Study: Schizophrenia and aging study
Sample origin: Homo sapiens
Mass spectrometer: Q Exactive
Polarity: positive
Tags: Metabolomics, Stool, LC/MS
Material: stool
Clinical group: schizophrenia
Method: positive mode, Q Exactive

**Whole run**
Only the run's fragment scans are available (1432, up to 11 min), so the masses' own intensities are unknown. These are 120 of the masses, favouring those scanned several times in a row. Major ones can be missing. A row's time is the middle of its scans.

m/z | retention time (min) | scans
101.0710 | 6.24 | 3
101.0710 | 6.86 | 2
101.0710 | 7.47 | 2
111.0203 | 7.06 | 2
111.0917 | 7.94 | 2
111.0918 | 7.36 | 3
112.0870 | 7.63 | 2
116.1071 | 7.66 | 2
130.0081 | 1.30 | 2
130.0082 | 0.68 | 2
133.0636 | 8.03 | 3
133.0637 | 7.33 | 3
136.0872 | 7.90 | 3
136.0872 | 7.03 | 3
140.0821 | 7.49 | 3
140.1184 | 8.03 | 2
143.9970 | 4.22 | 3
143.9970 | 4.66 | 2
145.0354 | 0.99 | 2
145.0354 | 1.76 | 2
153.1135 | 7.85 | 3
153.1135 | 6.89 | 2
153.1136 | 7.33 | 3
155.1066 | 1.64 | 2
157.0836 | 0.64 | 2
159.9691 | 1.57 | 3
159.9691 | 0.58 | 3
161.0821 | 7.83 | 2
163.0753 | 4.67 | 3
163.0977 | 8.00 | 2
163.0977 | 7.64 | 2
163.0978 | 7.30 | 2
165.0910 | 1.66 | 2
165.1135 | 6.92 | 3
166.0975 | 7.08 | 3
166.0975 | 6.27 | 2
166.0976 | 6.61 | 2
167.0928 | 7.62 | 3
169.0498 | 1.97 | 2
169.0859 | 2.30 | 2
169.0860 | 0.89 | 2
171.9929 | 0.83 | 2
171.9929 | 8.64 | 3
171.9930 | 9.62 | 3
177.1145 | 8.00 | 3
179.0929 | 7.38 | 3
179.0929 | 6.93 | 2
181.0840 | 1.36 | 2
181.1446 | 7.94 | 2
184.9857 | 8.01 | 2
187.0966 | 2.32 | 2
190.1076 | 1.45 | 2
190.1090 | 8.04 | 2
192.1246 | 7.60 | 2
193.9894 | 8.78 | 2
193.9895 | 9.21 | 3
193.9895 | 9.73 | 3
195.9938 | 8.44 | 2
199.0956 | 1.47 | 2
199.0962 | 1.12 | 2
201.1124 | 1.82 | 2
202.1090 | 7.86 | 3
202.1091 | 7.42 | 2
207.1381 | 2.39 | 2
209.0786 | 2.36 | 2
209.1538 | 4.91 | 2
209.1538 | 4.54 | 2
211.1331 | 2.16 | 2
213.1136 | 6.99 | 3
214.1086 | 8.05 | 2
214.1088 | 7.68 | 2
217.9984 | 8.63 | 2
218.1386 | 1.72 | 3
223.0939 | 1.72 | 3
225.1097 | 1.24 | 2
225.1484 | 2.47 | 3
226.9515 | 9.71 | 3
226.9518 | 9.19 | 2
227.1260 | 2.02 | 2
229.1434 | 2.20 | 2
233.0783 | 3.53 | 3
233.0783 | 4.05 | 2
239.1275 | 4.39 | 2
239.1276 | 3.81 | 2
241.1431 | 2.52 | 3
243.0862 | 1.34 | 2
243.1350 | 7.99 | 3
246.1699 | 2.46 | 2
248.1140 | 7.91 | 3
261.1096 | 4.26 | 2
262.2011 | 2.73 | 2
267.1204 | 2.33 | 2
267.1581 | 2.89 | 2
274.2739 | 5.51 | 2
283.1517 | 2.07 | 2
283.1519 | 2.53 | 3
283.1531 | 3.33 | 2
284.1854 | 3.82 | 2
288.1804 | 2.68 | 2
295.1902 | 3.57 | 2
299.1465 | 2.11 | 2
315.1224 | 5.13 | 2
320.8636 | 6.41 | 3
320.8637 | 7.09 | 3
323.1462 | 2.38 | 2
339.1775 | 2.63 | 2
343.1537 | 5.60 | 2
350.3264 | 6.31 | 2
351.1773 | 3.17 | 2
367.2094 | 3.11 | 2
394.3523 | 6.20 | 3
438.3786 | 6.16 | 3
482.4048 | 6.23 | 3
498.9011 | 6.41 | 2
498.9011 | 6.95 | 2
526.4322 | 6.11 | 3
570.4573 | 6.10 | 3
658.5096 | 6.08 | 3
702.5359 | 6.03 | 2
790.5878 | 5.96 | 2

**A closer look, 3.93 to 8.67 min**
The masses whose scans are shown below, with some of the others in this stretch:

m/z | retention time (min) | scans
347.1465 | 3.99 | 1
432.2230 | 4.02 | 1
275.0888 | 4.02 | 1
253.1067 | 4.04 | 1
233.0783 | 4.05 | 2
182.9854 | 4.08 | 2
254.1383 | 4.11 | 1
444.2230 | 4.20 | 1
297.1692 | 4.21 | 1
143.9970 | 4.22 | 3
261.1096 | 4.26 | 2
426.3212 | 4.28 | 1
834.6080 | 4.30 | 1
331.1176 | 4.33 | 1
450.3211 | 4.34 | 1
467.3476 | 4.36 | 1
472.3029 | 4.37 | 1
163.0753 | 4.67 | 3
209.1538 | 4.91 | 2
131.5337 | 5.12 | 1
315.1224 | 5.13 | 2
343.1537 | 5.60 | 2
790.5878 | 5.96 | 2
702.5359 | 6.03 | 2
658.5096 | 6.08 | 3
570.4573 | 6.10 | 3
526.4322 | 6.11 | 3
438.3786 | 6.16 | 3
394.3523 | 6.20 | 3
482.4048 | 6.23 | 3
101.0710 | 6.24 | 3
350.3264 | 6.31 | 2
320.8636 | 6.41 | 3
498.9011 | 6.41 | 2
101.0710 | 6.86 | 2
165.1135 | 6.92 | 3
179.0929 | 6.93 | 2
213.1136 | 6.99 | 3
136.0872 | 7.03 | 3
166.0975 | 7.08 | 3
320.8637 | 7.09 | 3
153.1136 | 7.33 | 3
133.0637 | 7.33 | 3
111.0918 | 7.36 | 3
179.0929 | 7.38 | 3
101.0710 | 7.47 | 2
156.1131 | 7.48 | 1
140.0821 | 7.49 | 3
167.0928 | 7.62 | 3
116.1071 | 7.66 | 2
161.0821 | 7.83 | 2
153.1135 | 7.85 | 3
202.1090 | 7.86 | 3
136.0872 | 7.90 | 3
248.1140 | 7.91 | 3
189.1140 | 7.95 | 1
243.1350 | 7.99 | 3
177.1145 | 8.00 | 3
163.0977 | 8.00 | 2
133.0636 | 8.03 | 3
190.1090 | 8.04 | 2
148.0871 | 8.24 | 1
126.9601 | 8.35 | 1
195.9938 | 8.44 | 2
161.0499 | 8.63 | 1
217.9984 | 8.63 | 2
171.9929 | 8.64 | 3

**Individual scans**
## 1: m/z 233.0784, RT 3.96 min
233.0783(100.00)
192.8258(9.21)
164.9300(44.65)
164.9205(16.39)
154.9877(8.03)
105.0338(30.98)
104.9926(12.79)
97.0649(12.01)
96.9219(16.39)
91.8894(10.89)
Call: Likely inorganic or metal-containing ion. This scan alone may not settle the call. Confidence 0.78.

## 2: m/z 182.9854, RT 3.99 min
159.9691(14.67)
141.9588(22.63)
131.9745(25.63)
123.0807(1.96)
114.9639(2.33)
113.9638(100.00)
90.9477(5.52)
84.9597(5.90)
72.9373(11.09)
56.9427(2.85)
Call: Likely inorganic or metal-containing ion. Confidence 0.80.

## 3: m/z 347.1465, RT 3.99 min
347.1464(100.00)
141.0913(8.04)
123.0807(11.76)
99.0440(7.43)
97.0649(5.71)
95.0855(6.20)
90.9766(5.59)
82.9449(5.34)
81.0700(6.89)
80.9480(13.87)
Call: Best ion formula, uncertain: C17H24NaO6+. Confidence 0.61.
Peaks: 347.1464: C17H24NaO6+ precursor; 141.0913: C8H13O2+; 123.0807: C8H11O+; 99.0440: C5H7O2+; 97.0649: C6H9O+; 95.0855: C7H11+; 81.0700: C6H9+

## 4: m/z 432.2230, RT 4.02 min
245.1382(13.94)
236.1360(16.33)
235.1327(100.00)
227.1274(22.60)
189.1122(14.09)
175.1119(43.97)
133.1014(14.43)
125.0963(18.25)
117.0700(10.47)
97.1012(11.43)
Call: C20H34NO9+; most likely C20H30O9 as [M+NH4]+. No structure assigned. Confidence 0.97.
Peaks: 245.1382: C12H21O5+; 235.1327: C14H19O3+; 227.1274: C12H19O4+; 189.1122: C9H17O4+; 175.1119: C12H15O+; 133.1014: C10H13+; 125.0963: C8H13O+; 117.0700: C9H9+; 97.1012: C7H13+

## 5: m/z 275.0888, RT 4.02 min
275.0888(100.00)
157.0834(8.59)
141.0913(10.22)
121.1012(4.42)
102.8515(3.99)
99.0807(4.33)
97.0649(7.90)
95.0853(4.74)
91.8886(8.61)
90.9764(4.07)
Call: C13H16NaO5+; most likely C13H16O5 as [M+Na]+. No structure assigned. Confidence 0.91. Likely class: Benzene and substituted derivatives. Another ion of the same compound would help confirm this.
Peaks: 275.0888: C13H16NaO5+ precursor; 141.0913: C8H13O2+; 121.1012: C9H13+; 99.0807: C6H11O+; 97.0649: C6H9O+; 95.0853: C7H11+

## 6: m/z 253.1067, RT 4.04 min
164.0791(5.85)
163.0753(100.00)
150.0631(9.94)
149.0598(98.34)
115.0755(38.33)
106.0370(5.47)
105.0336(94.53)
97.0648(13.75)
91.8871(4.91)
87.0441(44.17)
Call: Comes out with scan 5, and together they fit one molecule, C13H16O5, as [M+Na]+ there and [M+H]+ here. The ion is then C13H17O5+.
Peaks: 163.0753: C10H11O2+; 149.0598: C9H9O2+; 115.0755: C6H11O2+; 105.0336: C7H5O+; 97.0648: C6H9O+; 87.0441: C4H7O2+

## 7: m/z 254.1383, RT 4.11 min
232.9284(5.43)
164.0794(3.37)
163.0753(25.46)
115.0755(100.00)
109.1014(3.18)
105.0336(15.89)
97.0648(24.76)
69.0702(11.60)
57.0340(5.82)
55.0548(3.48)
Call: C13H20NO4+; most likely C13H16O4 as [M+NH4]+. No structure assigned. Confidence 0.96.
Peaks: 163.0753: C10H11O2+; 115.0755: C6H11O2+; 105.0336: C7H5O+; 97.0648: C6H9O+; 69.0702: C5H9+; 57.0340: C3H5O+

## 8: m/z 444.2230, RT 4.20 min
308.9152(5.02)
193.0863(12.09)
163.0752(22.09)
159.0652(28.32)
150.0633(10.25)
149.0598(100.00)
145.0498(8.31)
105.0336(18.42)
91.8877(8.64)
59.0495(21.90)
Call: C21H34NO9+; most likely C21H30O9 as [M+NH4]+. No structure assigned. Confidence 0.95.
Peaks: 193.0863: C11H13O3+; 163.0752: C10H11O2+; 159.0652: C7H11O4+; 149.0598: C9H9O2+; 145.0498: C6H9O4+; 105.0336: C7H5O+; 59.0495: C3H7O+

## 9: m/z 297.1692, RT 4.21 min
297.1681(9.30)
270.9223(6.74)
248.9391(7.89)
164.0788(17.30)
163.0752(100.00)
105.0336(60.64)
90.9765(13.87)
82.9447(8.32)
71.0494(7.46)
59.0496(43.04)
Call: C16H25O5+; most likely C16H24O5 as [M+H]+. No structure assigned. Confidence 0.91. Likely class: Benzene and substituted derivatives.
Peaks: 297.1681: C16H25O5+ precursor; 163.0752: C10H11O2+; 105.0336: C7H5O+; 71.0494: C4H7O+; 59.0496: C3H7O+

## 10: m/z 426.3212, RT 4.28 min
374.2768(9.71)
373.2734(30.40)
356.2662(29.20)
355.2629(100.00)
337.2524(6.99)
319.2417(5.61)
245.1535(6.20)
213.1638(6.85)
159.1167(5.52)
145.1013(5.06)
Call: Putatively cholic acid (C24H40O5, [M+NH4]+): CC(CCC(=O)O)C1CCC2C3C(O)CC4CC(O)CCC4(C)C3CC(O)C12C.
Peaks: 373.2734: C24H37O3+; 355.2629: C24H35O2+; 337.2524: C24H33O+; 213.1638: C16H21+; 159.1167: C12H15+; 145.1013: C11H13+

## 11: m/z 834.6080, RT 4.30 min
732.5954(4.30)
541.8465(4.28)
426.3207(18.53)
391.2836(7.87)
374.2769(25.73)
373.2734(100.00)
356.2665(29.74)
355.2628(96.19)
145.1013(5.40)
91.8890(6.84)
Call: Appears at about the same time as scan 10, and together they fit one molecule, C24H40O5, as [M+NH4]+ there and [2M+NH4]+ here. The ion is then C48H84NO10+.
Peaks: 426.3207: C24H44NO5+; 391.2836: C24H39O4+; 373.2734: C24H37O3+; 355.2628: C24H35O2+; 145.1013: C11H13+

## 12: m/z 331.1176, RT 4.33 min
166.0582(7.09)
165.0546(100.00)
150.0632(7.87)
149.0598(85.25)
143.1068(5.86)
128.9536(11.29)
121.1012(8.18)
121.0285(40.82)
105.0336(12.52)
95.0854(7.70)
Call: C18H19O6+; most likely C18H18O6 as [M+H]+. No structure assigned. Confidence 0.96. Likely class: Benzene and substituted derivatives.
Structure candidates for C18H18O6 [M+H]+, most likely first: O=C(OCCOCCOC(=O)c1ccc(O)cc1)c1ccccc1 (in silico), p=15%; O=C(OCCOCCOC(=O)c1ccccc1O)c1ccccc1 (in silico), p=3%; none of these, p=82%
Peaks: 165.0546: C9H9O3+; 149.0598: C9H9O2+; 121.1012: C9H13+; 121.0285: C7H5O2+; 105.0336: C7H5O+; 95.0854: C7H11+

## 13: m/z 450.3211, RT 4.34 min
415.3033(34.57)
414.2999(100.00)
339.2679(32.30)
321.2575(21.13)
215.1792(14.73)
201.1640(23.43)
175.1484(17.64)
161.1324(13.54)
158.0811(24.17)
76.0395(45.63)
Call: Level 2: Glycoursodeoxycholic acid | C26H43NO5 | [M+H]+ | CC(CCC(=O)NCC(=O)O)C1CCC2C3C(O)CC4CC(O)CCC4(C)C3CCC12C.
Peaks: 414.2999: C26H40NO3+; 339.2679: C24H35O+; 321.2575: C24H33+; 215.1792: C16H23+; 201.1640: C15H21+; 175.1484: C13H19+; 161.1324: C12H17+; 158.0811: C7H12NO3+; 76.0395: C2H6NO2+

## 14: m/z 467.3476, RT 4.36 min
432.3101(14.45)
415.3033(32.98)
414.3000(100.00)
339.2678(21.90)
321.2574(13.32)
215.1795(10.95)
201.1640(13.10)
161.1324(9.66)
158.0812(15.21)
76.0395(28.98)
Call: Elutes with scan 13, and the two masses fit one molecule, C26H43NO5, as [M+H]+ there and [M+NH4]+ here. [M+NH4]+ of C26H43NO5; probably Glycoursodeoxycholic acid, CC(CCC(=O)NCC(=O)O)C1CCC2C3C(O)CC4CC(O)CCC4(C)C3CCC12C or a near isomer. Confidence 0.83. Likely class: Steroids and steroid derivatives.
Peaks: 432.3101: C26H42NO4+; 414.3000: C26H40NO3+; 339.2678: C24H35O+; 321.2574: C24H33+; 215.1795: C16H23+; 201.1640: C15H21+; 161.1324: C12H17+; 158.0812: C7H12NO3+; 76.0395: C2H6NO2+

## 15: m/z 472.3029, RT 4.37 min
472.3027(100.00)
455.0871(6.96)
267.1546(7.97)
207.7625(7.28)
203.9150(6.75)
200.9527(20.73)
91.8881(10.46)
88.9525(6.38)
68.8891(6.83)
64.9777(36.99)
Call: Appears at about the same time as scan 13, and the two masses fit one molecule, C26H43NO5, as [M+H]+ there and [M+Na]+ here. That would make the ion C26H43NNaO5+.

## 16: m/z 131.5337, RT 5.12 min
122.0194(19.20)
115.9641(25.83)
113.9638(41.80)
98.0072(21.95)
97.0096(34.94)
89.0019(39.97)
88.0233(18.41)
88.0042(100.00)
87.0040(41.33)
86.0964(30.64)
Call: No formula scored well. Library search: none.

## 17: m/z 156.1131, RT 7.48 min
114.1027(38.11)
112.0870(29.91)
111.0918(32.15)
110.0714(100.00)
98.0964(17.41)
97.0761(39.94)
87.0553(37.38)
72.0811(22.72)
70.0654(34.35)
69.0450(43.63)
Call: The ion is C7H14N3O+. Confidence 0.99.
Peaks: 114.1027: C5H12N3+; 112.0870: C5H10N3+; 111.0918: C6H11N2+; 110.0714: C5H8N3+; 98.0964: C6H12N+; 97.0761: C5H9N2+; 87.0553: C3H7N2O+; 72.0811: C4H10N+; 70.0654: C4H8N+; 69.0450: C3H5N2+

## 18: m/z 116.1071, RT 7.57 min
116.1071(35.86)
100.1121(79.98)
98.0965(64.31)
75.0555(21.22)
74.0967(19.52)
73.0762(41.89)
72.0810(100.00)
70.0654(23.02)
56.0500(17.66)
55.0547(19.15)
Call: The ion is C6H14NO+. Confidence 1.00.
Peaks: 116.1071: C6H14NO+ precursor; 98.0965: C6H12N+; 74.0967: C4H12N+; 72.0810: C4H10N+; 70.0654: C4H8N+; 56.0500: C3H6N+; 55.0547: C4H7+

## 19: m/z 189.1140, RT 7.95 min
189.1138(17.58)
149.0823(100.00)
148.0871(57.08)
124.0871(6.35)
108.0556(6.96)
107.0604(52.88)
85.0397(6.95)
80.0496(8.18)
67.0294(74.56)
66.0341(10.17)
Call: Best ion formula, uncertain: C10H13N4+. Confidence 0.69.
Peaks: 189.1138: C10H13N4+ precursor; 149.0823: C7H9N4+; 148.0871: C8H10N3+; 124.0871: C6H10N3+; 108.0556: C5H6N3+; 107.0604: C6H7N2+; 80.0496: C5H6N+; 67.0294: C3H3N2+; 66.0341: C4H4N+

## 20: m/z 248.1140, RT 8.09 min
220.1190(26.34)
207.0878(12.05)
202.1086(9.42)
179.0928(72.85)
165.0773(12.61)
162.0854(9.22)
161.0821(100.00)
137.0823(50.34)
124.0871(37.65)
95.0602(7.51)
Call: Best ion formula, uncertain: C11H14N5O2+. Confidence 0.61.
Peaks: 220.1190: C10H14N5O+; 207.0878: C9H11N4O2+; 202.1086: C10H12N5+; 179.0928: C8H11N4O+; 165.0773: C7H9N4O+; 161.0821: C8H9N4+; 137.0823: C6H9N4+; 124.0871: C6H10N3+; 95.0602: C5H7N2+

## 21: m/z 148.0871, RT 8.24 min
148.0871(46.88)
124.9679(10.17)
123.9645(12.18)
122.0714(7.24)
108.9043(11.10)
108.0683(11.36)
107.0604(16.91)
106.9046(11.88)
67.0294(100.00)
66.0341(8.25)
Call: Best ion formula, uncertain: C8H10N3+. Confidence 0.88.
Peaks: 148.0871: C8H10N3+ precursor; 122.0714: C6H8N3+; 108.0683: C6H8N2+•; 107.0604: C6H7N2+; 67.0294: C3H3N2+; 66.0341: C4H4N+

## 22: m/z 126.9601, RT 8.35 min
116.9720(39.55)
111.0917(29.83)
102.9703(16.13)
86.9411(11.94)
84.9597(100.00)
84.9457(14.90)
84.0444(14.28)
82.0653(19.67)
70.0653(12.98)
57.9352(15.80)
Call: Likely inorganic or metal-containing ion. Confidence 0.80.

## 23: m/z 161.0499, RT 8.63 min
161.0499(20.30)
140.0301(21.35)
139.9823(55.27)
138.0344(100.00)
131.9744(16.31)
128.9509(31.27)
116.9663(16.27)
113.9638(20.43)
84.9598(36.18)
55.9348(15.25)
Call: No formula scored well. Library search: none.

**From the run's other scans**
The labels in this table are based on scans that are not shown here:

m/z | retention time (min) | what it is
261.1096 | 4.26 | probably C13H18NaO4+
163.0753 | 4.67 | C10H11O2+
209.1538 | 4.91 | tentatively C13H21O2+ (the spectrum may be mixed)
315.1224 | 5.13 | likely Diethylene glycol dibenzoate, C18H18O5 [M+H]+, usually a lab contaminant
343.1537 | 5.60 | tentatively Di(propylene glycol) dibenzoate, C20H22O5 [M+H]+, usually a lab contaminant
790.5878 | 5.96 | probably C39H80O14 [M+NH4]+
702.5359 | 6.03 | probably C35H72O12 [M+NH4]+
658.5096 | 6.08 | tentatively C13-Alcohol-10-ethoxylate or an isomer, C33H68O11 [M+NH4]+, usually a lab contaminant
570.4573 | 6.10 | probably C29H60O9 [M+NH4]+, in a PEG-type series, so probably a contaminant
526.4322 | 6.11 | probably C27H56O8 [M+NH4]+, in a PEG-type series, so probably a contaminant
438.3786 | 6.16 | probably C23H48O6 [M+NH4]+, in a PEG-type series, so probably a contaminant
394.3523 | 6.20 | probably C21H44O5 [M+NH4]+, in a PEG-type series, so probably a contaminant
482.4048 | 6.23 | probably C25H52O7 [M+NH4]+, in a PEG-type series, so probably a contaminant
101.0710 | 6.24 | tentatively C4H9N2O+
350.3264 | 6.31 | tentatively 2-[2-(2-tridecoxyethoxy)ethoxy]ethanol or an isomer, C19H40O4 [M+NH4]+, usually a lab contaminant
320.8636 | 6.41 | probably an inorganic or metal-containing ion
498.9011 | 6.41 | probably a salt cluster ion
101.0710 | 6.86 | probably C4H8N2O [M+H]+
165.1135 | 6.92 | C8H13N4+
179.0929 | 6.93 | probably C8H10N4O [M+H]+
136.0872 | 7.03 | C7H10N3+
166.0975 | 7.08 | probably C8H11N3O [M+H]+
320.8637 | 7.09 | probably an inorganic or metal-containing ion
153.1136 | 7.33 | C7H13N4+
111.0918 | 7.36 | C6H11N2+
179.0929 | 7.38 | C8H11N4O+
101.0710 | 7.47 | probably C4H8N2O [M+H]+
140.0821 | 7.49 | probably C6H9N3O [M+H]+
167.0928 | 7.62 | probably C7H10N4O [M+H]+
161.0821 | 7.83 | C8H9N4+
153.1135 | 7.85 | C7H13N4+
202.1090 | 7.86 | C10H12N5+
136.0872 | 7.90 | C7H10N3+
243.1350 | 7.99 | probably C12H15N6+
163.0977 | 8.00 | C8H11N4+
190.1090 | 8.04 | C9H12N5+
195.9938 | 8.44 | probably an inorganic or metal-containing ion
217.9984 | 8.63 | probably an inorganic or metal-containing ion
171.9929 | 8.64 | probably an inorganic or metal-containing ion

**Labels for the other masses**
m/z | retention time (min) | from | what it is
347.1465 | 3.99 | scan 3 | tentatively C17H24NaO6+
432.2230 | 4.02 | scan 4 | probably C20H30O9 [M+NH4]+
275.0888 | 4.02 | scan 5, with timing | probably [M+Na]+ of the molecule that gives 253.1067 (C13H16O5)
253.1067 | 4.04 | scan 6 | probably C13H16O5 [M+H]+
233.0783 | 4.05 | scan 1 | probably an inorganic or metal-containing ion
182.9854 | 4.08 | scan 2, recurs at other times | probably an inorganic or metal-containing ion (perhaps background, or a peak's tail)
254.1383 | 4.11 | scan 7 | probably C13H16O4 [M+NH4]+
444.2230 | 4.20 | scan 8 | probably C21H30O9 [M+NH4]+
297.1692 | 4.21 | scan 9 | probably C16H24O5 [M+H]+
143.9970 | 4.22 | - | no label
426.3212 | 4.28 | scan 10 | putatively cholic acid, C24H40O5 [M+NH4]+
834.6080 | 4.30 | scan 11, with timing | probably [2M+NH4]+ of the molecule that gives 426.3212 (putatively cholic acid)
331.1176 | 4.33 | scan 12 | probably C18H18O6 [M+H]+
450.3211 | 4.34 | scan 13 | putatively Glycoursodeoxycholic acid, C26H43NO5 [M+H]+
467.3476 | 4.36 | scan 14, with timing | probably [M+NH4]+ of the molecule that gives 450.3211 (putatively Glycoursodeoxycholic acid)
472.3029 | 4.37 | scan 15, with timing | probably [M+Na]+ of the molecule that gives 450.3211 (putatively Glycoursodeoxycholic acid)
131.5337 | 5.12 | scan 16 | no label
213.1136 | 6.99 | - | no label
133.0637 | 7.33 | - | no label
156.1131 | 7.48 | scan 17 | C7H14N3O+
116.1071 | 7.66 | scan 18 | C6H14NO+
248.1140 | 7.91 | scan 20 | tentatively C11H14N5O2+
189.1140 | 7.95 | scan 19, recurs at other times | tentatively C10H13N4+ (perhaps background, or a peak's tail)
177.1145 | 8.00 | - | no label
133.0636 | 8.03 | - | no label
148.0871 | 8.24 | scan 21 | tentatively C8H10N3+
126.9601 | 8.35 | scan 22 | probably an inorganic or metal-containing ion
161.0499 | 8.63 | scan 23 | no label

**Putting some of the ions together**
- At 4.04 min, 2 masses probably come from one molecule, C13H16O5: 253.1067 [M+H]+ and 275.0888 [M+Na]+.
- At 4.28 min, 2 masses probably come from one molecule, putatively cholic acid (C24H40O5): 426.3212 [M+NH4]+ and 834.6080 [2M+NH4]+.
- At 4.34 min, 3 masses probably come from one molecule, putatively Glycoursodeoxycholic acid (C26H43NO5): 450.3211 [M+H]+, 472.3029 [M+Na]+ and 467.3476 [M+NH4]+.